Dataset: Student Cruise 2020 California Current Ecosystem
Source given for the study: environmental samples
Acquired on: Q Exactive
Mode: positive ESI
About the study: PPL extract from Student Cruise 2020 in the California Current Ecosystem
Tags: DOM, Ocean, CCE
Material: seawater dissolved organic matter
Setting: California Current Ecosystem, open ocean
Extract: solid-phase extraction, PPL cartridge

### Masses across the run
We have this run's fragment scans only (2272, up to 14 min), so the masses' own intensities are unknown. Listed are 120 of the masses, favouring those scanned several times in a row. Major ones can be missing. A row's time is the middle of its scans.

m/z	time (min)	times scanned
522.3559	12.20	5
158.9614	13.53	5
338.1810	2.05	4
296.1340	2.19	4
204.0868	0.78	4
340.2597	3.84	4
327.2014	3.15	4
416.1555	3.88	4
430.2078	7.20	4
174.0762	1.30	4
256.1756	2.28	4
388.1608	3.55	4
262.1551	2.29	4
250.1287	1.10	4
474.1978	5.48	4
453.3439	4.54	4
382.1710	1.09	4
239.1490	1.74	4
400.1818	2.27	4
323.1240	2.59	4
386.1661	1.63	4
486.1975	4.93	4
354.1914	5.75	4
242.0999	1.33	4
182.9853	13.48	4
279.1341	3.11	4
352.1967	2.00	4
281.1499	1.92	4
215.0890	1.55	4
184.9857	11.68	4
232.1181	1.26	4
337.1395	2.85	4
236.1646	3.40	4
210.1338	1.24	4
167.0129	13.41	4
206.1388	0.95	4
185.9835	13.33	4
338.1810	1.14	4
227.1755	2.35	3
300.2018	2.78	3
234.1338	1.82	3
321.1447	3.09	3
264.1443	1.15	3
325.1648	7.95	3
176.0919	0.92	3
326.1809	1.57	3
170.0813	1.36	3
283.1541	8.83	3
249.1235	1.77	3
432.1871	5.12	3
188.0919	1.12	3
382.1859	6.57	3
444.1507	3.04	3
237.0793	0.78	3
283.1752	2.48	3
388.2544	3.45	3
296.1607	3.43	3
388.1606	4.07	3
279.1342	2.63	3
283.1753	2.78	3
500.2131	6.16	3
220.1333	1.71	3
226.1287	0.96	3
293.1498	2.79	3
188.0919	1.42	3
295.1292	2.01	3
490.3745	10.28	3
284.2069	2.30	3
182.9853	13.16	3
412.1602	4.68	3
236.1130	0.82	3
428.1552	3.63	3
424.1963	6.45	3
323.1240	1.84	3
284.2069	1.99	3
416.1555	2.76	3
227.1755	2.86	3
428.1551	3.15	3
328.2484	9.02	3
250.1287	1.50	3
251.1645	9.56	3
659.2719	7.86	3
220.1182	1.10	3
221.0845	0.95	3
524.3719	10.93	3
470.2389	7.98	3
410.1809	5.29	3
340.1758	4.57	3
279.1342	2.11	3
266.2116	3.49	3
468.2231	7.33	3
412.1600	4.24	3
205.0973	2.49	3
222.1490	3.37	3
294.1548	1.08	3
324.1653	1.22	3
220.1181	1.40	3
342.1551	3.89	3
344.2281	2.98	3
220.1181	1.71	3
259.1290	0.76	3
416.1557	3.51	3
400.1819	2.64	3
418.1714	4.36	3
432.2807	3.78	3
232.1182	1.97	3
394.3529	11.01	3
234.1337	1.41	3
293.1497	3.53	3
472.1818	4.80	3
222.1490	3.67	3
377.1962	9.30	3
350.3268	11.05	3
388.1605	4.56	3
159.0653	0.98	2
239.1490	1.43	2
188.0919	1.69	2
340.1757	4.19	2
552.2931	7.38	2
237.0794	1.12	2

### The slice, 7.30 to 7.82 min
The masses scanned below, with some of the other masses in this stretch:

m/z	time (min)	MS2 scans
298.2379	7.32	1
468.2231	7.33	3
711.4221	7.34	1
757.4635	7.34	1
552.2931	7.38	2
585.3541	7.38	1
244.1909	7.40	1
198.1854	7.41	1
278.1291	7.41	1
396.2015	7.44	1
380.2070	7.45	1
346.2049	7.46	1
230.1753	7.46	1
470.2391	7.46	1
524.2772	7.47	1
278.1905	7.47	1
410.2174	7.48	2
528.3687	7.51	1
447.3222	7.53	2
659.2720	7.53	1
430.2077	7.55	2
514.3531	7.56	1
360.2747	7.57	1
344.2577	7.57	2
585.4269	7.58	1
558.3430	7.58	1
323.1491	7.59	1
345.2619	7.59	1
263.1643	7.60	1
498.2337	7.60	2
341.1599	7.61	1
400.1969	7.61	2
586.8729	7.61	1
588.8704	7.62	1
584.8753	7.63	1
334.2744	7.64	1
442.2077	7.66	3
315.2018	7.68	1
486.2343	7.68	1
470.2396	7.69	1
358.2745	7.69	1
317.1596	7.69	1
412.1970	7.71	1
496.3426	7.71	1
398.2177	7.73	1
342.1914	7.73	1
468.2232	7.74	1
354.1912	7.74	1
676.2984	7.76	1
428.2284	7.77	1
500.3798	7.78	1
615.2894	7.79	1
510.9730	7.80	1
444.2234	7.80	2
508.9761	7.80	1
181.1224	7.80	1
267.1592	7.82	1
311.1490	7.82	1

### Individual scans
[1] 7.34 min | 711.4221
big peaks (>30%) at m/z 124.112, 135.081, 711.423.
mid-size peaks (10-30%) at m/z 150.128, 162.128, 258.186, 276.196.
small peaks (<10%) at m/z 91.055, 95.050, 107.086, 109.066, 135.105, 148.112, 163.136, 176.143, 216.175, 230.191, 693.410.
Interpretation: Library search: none. Formula: undetermined. Low-mass fragments fit 150.128 C10H16N+, 135.081 C9H11O+, 124.112 C8H14N+, 107.086 C8H11+.

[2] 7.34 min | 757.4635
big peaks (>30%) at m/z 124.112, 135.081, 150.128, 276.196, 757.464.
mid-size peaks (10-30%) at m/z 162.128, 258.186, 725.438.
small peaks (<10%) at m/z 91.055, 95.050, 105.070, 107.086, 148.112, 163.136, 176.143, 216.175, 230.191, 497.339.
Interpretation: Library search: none. Formula: undetermined. Neutral losses: CH4O to 725.438. Low-mass fragments fit 150.128 C10H16N+, 148.112 C10H14N+, 135.081 C9H11O+, 124.112 C8H14N+, 107.086 C8H11+, 91.055 C7H7+.

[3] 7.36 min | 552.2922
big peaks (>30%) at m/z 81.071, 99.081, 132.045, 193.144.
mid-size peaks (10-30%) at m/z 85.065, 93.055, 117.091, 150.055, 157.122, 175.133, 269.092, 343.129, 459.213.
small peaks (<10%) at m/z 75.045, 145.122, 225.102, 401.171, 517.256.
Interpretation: Ion formula probably C27H42N3O9+. Estimated probability 0.69.
Annotated peaks:
- 75.045: C3H7O2+
- 81.071: C6H9+
- 85.065: C5H9O+
- 93.055: C3H9O3+
- 99.081: C6H11O+
- 117.091: C6H13O2+
- 132.045: C8H6NO+
- 145.122: C8H17O2+
- 150.055: C8H8NO2+
- 157.122: C9H17O2+
- 175.133: C9H19O3+
- 193.144: C9H21O4+
- 225.102: C14H13N2O+
- 517.256: C27H37N2O8+

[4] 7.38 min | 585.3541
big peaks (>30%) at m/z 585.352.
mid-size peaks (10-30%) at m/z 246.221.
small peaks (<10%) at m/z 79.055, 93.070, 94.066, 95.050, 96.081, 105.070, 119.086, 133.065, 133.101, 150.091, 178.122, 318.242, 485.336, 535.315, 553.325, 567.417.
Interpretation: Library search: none. Formula: undetermined. Low-mass fragments fit 133.101 C10H13+, 133.065 C9H9O+, 119.086 C9H11+, 105.070 C8H9+, 96.081 C6H10N+, 95.050 C6H7O+, 94.066 C6H8N+, 93.070 C7H9+, 79.055 C6H7+.

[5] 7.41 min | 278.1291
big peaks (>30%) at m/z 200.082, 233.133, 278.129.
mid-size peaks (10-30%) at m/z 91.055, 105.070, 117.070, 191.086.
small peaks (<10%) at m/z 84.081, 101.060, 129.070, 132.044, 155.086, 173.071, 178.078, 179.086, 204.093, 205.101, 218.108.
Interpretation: The ion is C17H16N3O+. This scan alone may not settle the call. Estimated probability 0.98.
Annotated peaks:
- 84.081: C5H10N+
- 91.055: C7H7+
- 105.070: C8H9+
- 117.070: C9H9+
- 129.070: C10H9+
- 132.044: C8H6NO+
- 155.086: C12H11+
- 173.071: C10H9N2O+
- 179.086: C14H11+
- 191.086: C15H11+
- 200.082: C11H10N3O+
- 205.101: C16H13+
- 278.129: precursor

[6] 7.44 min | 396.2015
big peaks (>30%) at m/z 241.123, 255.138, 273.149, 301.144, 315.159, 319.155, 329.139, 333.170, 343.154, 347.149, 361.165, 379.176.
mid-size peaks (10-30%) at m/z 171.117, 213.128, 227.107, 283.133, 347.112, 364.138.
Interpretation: Likely formula C20H26O7 ([M+NH4]+, ion C20H30NO7+). Estimated probability 0.98.
Annotated peaks:
- 171.117: C13H15+
- 213.128: C15H17O+
- 255.138: C17H19O2+
- 273.149: C17H21O3+
- 283.133: C18H19O3+
- 301.144: C18H21O4+
- 315.159: C19H23O4+
- 319.155: C18H23O5+
- 329.139: C19H21O5+
- 347.149: C19H23O6+
- 379.176: C20H27O7+

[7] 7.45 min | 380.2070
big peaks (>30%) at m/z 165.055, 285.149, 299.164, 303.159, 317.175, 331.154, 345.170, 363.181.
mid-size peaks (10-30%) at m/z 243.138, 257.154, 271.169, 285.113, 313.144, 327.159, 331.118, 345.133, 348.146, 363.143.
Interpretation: Likely formula C20H26O6 ([M+NH4]+, ion C20H30NO6+). Estimated probability 0.97.
Annotated peaks:
- 165.055: C9H9O3+
- 257.154: C17H21O2+
- 271.169: C18H23O2+
- 285.113: C17H17O4+
- 317.175: C19H25O4+
- 345.170: C20H25O5+
- 363.181: C20H27O6+

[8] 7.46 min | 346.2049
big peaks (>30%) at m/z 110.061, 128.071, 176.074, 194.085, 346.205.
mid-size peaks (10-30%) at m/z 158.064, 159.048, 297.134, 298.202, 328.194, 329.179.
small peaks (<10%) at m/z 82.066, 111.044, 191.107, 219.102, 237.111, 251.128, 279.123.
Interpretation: Ion formula probably C17H32NO4S+. This scan alone may not settle the call. Estimated probability 0.85.
Annotated peaks:
- 82.066: C5H8N+
- 110.061: C6H8NO+
- 111.044: C6H7O2+
- 128.071: C6H10NO2+
- 158.064: C7H12NOS+
- 159.048: C7H11O2S+
- 176.074: C7H14NO2S+
- 194.085: C7H16NO3S+
- 329.179: C17H29O4S+
- 346.205: precursor

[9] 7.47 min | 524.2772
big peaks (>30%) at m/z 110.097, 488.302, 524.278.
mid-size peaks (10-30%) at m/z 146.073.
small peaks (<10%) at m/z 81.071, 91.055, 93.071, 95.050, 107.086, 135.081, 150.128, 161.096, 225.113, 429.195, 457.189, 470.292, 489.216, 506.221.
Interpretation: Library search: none. Formula: undetermined. Neutral losses: HCl to 488.302. Low-mass fragments fit 110.097 C7H12N+, 93.071 C7H9+.

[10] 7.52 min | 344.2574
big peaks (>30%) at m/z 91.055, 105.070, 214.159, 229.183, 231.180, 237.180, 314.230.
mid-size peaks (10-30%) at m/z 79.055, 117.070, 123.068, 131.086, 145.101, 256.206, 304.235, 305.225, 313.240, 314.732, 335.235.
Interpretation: Ion formula probably C22H34NO2+. This scan alone may not settle the call. Estimated probability 0.75.
Annotated peaks:
- 79.055: C6H7+
- 91.055: C7H7+
- 105.070: C8H9+
- 117.070: C9H9+
- 123.068: C7H9NO+•
- 131.086: C10H11+
- 145.101: C11H13+
- 214.159: C15H20N+
- 229.183: C16H23N+•

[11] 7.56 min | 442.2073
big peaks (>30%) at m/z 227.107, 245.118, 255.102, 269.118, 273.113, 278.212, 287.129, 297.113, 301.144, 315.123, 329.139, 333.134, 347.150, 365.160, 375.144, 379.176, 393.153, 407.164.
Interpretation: The ion is C21H32NO9+. Estimated probability 1.00.
Annotated peaks:
- 227.107: C15H15O2+
- 245.118: C15H17O3+
- 278.212: C17H28NO2+
- 297.113: C18H17O4+
- 301.144: C18H21O4+
- 315.123: C18H19O5+
- 329.139: C19H21O5+
- 333.134: C18H21O6+
- 347.150: C19H23O6+
- 365.160: C19H25O7+
- 379.176: C20H27O7+

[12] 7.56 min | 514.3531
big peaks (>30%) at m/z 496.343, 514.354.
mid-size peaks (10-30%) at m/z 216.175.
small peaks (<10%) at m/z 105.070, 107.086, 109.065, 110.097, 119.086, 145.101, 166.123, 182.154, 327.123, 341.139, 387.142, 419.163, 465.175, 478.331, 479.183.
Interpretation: Likely formula C31H47NO5 ([M+H]+, ion C31H48NO5+). Estimated probability 0.83.
Annotated peaks:
- 105.070: C8H9+
- 107.086: C8H11+
- 109.065: C7H9O+
- 110.097: C7H12N+
- 119.086: C9H11+
- 145.101: C11H13+
- 166.123: C10H16NO+
- 182.154: C11H20NO+
- 216.175: C15H22N+
- 496.343: C31H46NO4+
- 514.354: precursor

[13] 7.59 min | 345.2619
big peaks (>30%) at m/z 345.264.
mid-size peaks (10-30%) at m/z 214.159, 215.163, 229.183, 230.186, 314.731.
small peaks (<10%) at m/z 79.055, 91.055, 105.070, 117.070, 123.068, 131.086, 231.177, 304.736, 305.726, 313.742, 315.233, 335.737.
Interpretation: Ion formula probably C22H34NO2+. The selected precursor is its M+1 isotope peak.

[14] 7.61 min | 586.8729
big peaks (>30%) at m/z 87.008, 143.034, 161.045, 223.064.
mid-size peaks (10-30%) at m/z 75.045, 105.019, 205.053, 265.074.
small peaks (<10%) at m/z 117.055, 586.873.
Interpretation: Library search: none. Formula: undetermined. Low-mass fragments fit 105.019 C3H5O4+, 87.008 C3H3O3+, 75.045 C3H7O2+.

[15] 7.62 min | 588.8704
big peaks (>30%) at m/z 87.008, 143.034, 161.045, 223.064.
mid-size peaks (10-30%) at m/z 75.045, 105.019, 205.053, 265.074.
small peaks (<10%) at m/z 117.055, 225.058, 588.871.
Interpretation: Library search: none. Formula: undetermined. Low-mass fragments fit 105.019 C3H5O4+, 87.008 C3H3O3+, 75.045 C3H7O2+.

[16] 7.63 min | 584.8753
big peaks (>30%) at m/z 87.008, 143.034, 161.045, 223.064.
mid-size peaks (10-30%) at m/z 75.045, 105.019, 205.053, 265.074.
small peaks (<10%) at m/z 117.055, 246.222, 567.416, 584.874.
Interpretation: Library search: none. Formula: undetermined. Low-mass fragments fit 105.019 C3H5O4+, 87.008 C3H3O3+, 75.045 C3H7O2+.

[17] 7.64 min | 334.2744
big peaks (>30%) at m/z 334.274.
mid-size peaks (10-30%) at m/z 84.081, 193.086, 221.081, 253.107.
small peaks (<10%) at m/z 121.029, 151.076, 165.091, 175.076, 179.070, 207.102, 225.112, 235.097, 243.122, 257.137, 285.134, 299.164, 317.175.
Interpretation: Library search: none. Formula: undetermined. Low-mass fragments fit 84.081 C5H10N+. Commonly read as 84.081 (lysine or pipecolate immonium), though other structures fit.

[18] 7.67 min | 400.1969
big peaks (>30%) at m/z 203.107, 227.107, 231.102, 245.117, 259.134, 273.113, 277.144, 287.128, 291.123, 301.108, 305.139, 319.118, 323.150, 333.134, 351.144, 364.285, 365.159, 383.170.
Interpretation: Likely formula C19H26O8 ([M+NH4]+, ion C19H30NO8+). Estimated probability 0.98.
Annotated peaks:
- 203.107: C13H15O2+
- 259.134: C16H19O3+
- 273.113: C16H17O4+
- 277.144: C16H21O4+
- 287.128: C17H19O4+
- 291.123: C16H19O5+
- 301.108: C17H17O5+
- 305.139: C17H21O5+
- 323.150: C17H23O6+
- 333.134: C18H21O6+

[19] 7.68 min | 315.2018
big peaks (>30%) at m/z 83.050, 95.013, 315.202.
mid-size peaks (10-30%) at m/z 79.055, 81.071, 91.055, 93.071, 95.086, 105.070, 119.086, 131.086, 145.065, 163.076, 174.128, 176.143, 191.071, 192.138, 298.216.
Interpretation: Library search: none. Formula: undetermined. Low-mass fragments fit 105.070 C8H9+, 95.086 C7H11+, 95.013 C5H3O2+, 93.071 C7H9+, 91.055 C7H7+, 83.050 C5H7O+, 81.071 C6H9+, 79.055 C6H7+. Commonly read as 91.055 (benzyl or tropylium), though other structures fit.

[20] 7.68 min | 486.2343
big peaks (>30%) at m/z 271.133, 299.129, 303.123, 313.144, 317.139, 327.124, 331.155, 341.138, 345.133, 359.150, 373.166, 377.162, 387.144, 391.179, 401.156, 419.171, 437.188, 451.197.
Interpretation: Likely formula C23H32O10 ([M+NH4]+, ion C23H36NO10+).

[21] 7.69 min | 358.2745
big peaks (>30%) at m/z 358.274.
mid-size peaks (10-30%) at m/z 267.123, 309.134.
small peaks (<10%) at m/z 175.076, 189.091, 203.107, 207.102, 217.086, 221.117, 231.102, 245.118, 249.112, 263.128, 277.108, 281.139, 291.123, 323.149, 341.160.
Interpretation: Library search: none. Formula: undetermined.

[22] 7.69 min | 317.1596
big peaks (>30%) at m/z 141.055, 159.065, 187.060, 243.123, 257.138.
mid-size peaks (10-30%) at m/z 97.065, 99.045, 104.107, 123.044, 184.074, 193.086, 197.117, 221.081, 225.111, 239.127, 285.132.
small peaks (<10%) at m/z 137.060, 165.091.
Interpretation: Likely formula C15H24O7 ([M+H]+, ion C15H25O7+). Estimated probability 0.89.
Annotated peaks:
- 97.065: C6H9O+
- 99.045: C5H7O2+
- 123.044: C7H7O2+
- 137.060: C8H9O2+
- 141.055: C7H9O3+
- 159.065: C7H11O4+
- 165.091: C10H13O2+
- 187.060: C8H11O5+
- 197.117: C11H17O3+
- 221.081: C12H13O4+

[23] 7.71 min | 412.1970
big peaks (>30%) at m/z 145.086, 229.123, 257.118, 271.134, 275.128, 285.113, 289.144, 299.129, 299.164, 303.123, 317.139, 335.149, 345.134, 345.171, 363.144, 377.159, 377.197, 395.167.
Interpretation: Likely formula C20H26O8 ([M+NH4]+, ion C20H30NO8+).

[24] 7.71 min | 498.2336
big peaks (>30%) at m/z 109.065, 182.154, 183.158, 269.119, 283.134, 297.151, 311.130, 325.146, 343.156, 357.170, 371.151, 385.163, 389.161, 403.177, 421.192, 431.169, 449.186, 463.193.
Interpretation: The ion is C24H36NO10+. Estimated probability 1.00.
Annotated peaks:
- 109.065: C7H9O+
- 182.154: C11H20NO+
- 269.119: C17H17O3+
- 371.151: C21H23O6+
- 389.161: C21H25O7+
- 403.177: C22H27O7+

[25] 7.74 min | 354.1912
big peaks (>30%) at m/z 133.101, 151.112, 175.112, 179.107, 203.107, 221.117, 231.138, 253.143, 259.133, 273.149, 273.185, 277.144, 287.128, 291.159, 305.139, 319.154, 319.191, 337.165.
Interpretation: The ion is C18H28NO6+. Estimated probability 0.99.
Annotated peaks:
- 133.101: C10H13+
- 151.112: C10H15O+
- 175.112: C12H15O+
- 179.107: C11H15O2+
- 203.107: C13H15O2+
- 221.117: C13H17O3+
- 231.138: C15H19O2+
- 259.133: C16H19O3+
- 273.149: C17H21O3+
- 277.144: C16H21O4+
- 287.128: C17H19O4+
- 291.159: C17H23O4+
- 305.139: C17H21O5+

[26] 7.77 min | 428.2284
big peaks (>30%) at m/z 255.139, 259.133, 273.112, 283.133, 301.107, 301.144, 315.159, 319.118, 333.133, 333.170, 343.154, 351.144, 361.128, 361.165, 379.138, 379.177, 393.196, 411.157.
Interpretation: Likely formula C21H30O8 ([M+NH4]+, ion C21H34NO8+).

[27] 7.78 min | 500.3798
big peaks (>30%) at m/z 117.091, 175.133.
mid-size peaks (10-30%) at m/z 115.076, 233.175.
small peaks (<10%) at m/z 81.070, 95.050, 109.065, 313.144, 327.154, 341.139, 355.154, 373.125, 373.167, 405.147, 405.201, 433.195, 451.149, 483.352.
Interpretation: Likely PPG (8), CC(O)COC(C)COC(C)COC(C)COC(C)COC(C)COC(C)COC(C)CO or a close isomer (C24H50O9, [M+NH4]+). Estimated probability 0.79.
Annotated peaks:
- 81.070: C6H9+
- 95.050: C6H7O+
- 109.065: C7H9O+
- 115.076: C6H11O2+
- 117.091: C6H13O2+
- 175.133: C9H19O3+
- 233.175: C12H25O4+
Possible structures for C24H50O9 [M+NH4]+ (probability):
- 21% PPG (8), CC(O)COC(C)COC(C)COC(C)COC(C)COC(C)COC(C)COC(C)CO
- 79% none of these

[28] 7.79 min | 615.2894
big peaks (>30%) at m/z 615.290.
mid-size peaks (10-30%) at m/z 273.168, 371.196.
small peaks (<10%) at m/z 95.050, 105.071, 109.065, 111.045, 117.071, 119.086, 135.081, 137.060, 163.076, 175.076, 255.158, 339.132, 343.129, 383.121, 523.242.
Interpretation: Likely formula C30H44N2O10 ([M+Na]+, ion C30H44N2NaO10+). This ion alone may not settle the call. Estimated probability 0.76.
Annotated peaks:
- 95.050: C6H7O+
- 105.071: C8H9+
- 109.065: C7H9O+
- 111.045: C6H7O2+
- 117.071: C9H9+
- 119.086: C9H11+
- 135.081: C9H11O+
- 137.060: C8H9O2+
- 163.076: C10H11O2+
- 175.076: C11H11O2+
- 255.158: C12H24NaO4+
- 273.168: C12H26NaO5+
- 339.132: C16H21NO7+•
- 343.129: C16H20N2NaO5+
- 371.196: C19H28N2NaO4+
- 383.121: C15H22NNaO9+•
- 523.242: C24H38NNaO10+•
- 615.290: precursor

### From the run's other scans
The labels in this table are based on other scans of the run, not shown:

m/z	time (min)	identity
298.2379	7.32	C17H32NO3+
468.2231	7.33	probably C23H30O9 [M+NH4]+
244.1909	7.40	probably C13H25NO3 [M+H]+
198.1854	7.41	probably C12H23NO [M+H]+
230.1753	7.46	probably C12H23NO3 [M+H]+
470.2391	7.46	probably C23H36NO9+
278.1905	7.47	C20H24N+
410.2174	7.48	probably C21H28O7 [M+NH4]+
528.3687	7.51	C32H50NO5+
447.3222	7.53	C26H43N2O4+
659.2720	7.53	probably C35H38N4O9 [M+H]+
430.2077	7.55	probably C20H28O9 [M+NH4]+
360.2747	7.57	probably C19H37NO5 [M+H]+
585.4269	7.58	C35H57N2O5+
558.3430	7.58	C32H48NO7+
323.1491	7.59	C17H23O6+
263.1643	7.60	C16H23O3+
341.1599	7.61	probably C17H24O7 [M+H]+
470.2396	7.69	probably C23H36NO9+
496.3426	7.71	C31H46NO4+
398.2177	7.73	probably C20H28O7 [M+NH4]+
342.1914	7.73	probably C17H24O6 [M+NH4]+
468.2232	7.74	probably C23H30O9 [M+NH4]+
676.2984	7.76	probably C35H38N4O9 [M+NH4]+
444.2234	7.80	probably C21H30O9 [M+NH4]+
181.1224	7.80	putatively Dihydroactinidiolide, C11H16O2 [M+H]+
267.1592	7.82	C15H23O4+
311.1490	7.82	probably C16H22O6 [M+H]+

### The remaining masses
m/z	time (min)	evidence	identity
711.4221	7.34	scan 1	unknown
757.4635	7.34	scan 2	unknown
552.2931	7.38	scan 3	tentatively C27H42N3O9+
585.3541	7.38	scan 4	unknown
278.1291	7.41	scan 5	probably C17H16N3O+
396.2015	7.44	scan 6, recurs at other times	probably C20H26O7 [M+NH4]+ (perhaps background, or a peak's tail)
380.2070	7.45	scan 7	probably C20H26O6 [M+NH4]+
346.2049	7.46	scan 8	tentatively C17H32NO4S+
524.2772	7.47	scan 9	unknown
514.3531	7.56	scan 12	probably C31H47NO5 [M+H]+
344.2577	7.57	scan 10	tentatively C22H34NO2+
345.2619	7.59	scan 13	perhaps an isotope peak of C22H34NO2+
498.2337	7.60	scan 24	C24H36NO10+
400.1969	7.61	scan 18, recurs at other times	probably C19H26O8 [M+NH4]+ (perhaps background, or a peak's tail)
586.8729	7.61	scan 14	unknown
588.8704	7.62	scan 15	unknown
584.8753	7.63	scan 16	unknown
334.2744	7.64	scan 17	unknown
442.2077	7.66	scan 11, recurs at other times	C21H32NO9+ (perhaps background, or a peak's tail)
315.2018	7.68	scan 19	unknown
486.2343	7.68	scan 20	probably C23H32O10 [M+NH4]+
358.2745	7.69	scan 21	unknown
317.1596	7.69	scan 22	probably C15H24O7 [M+H]+
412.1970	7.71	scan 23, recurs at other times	probably C20H26O8 [M+NH4]+ (perhaps background, or a peak's tail)
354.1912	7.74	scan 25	C18H28NO6+
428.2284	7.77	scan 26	probably C21H30O8 [M+NH4]+
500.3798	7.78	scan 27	likely PPG (8) or an isomer, C24H50O9 [M+NH4]+, usually a lab contaminant
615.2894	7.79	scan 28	probably C30H44N2O10 [M+Na]+
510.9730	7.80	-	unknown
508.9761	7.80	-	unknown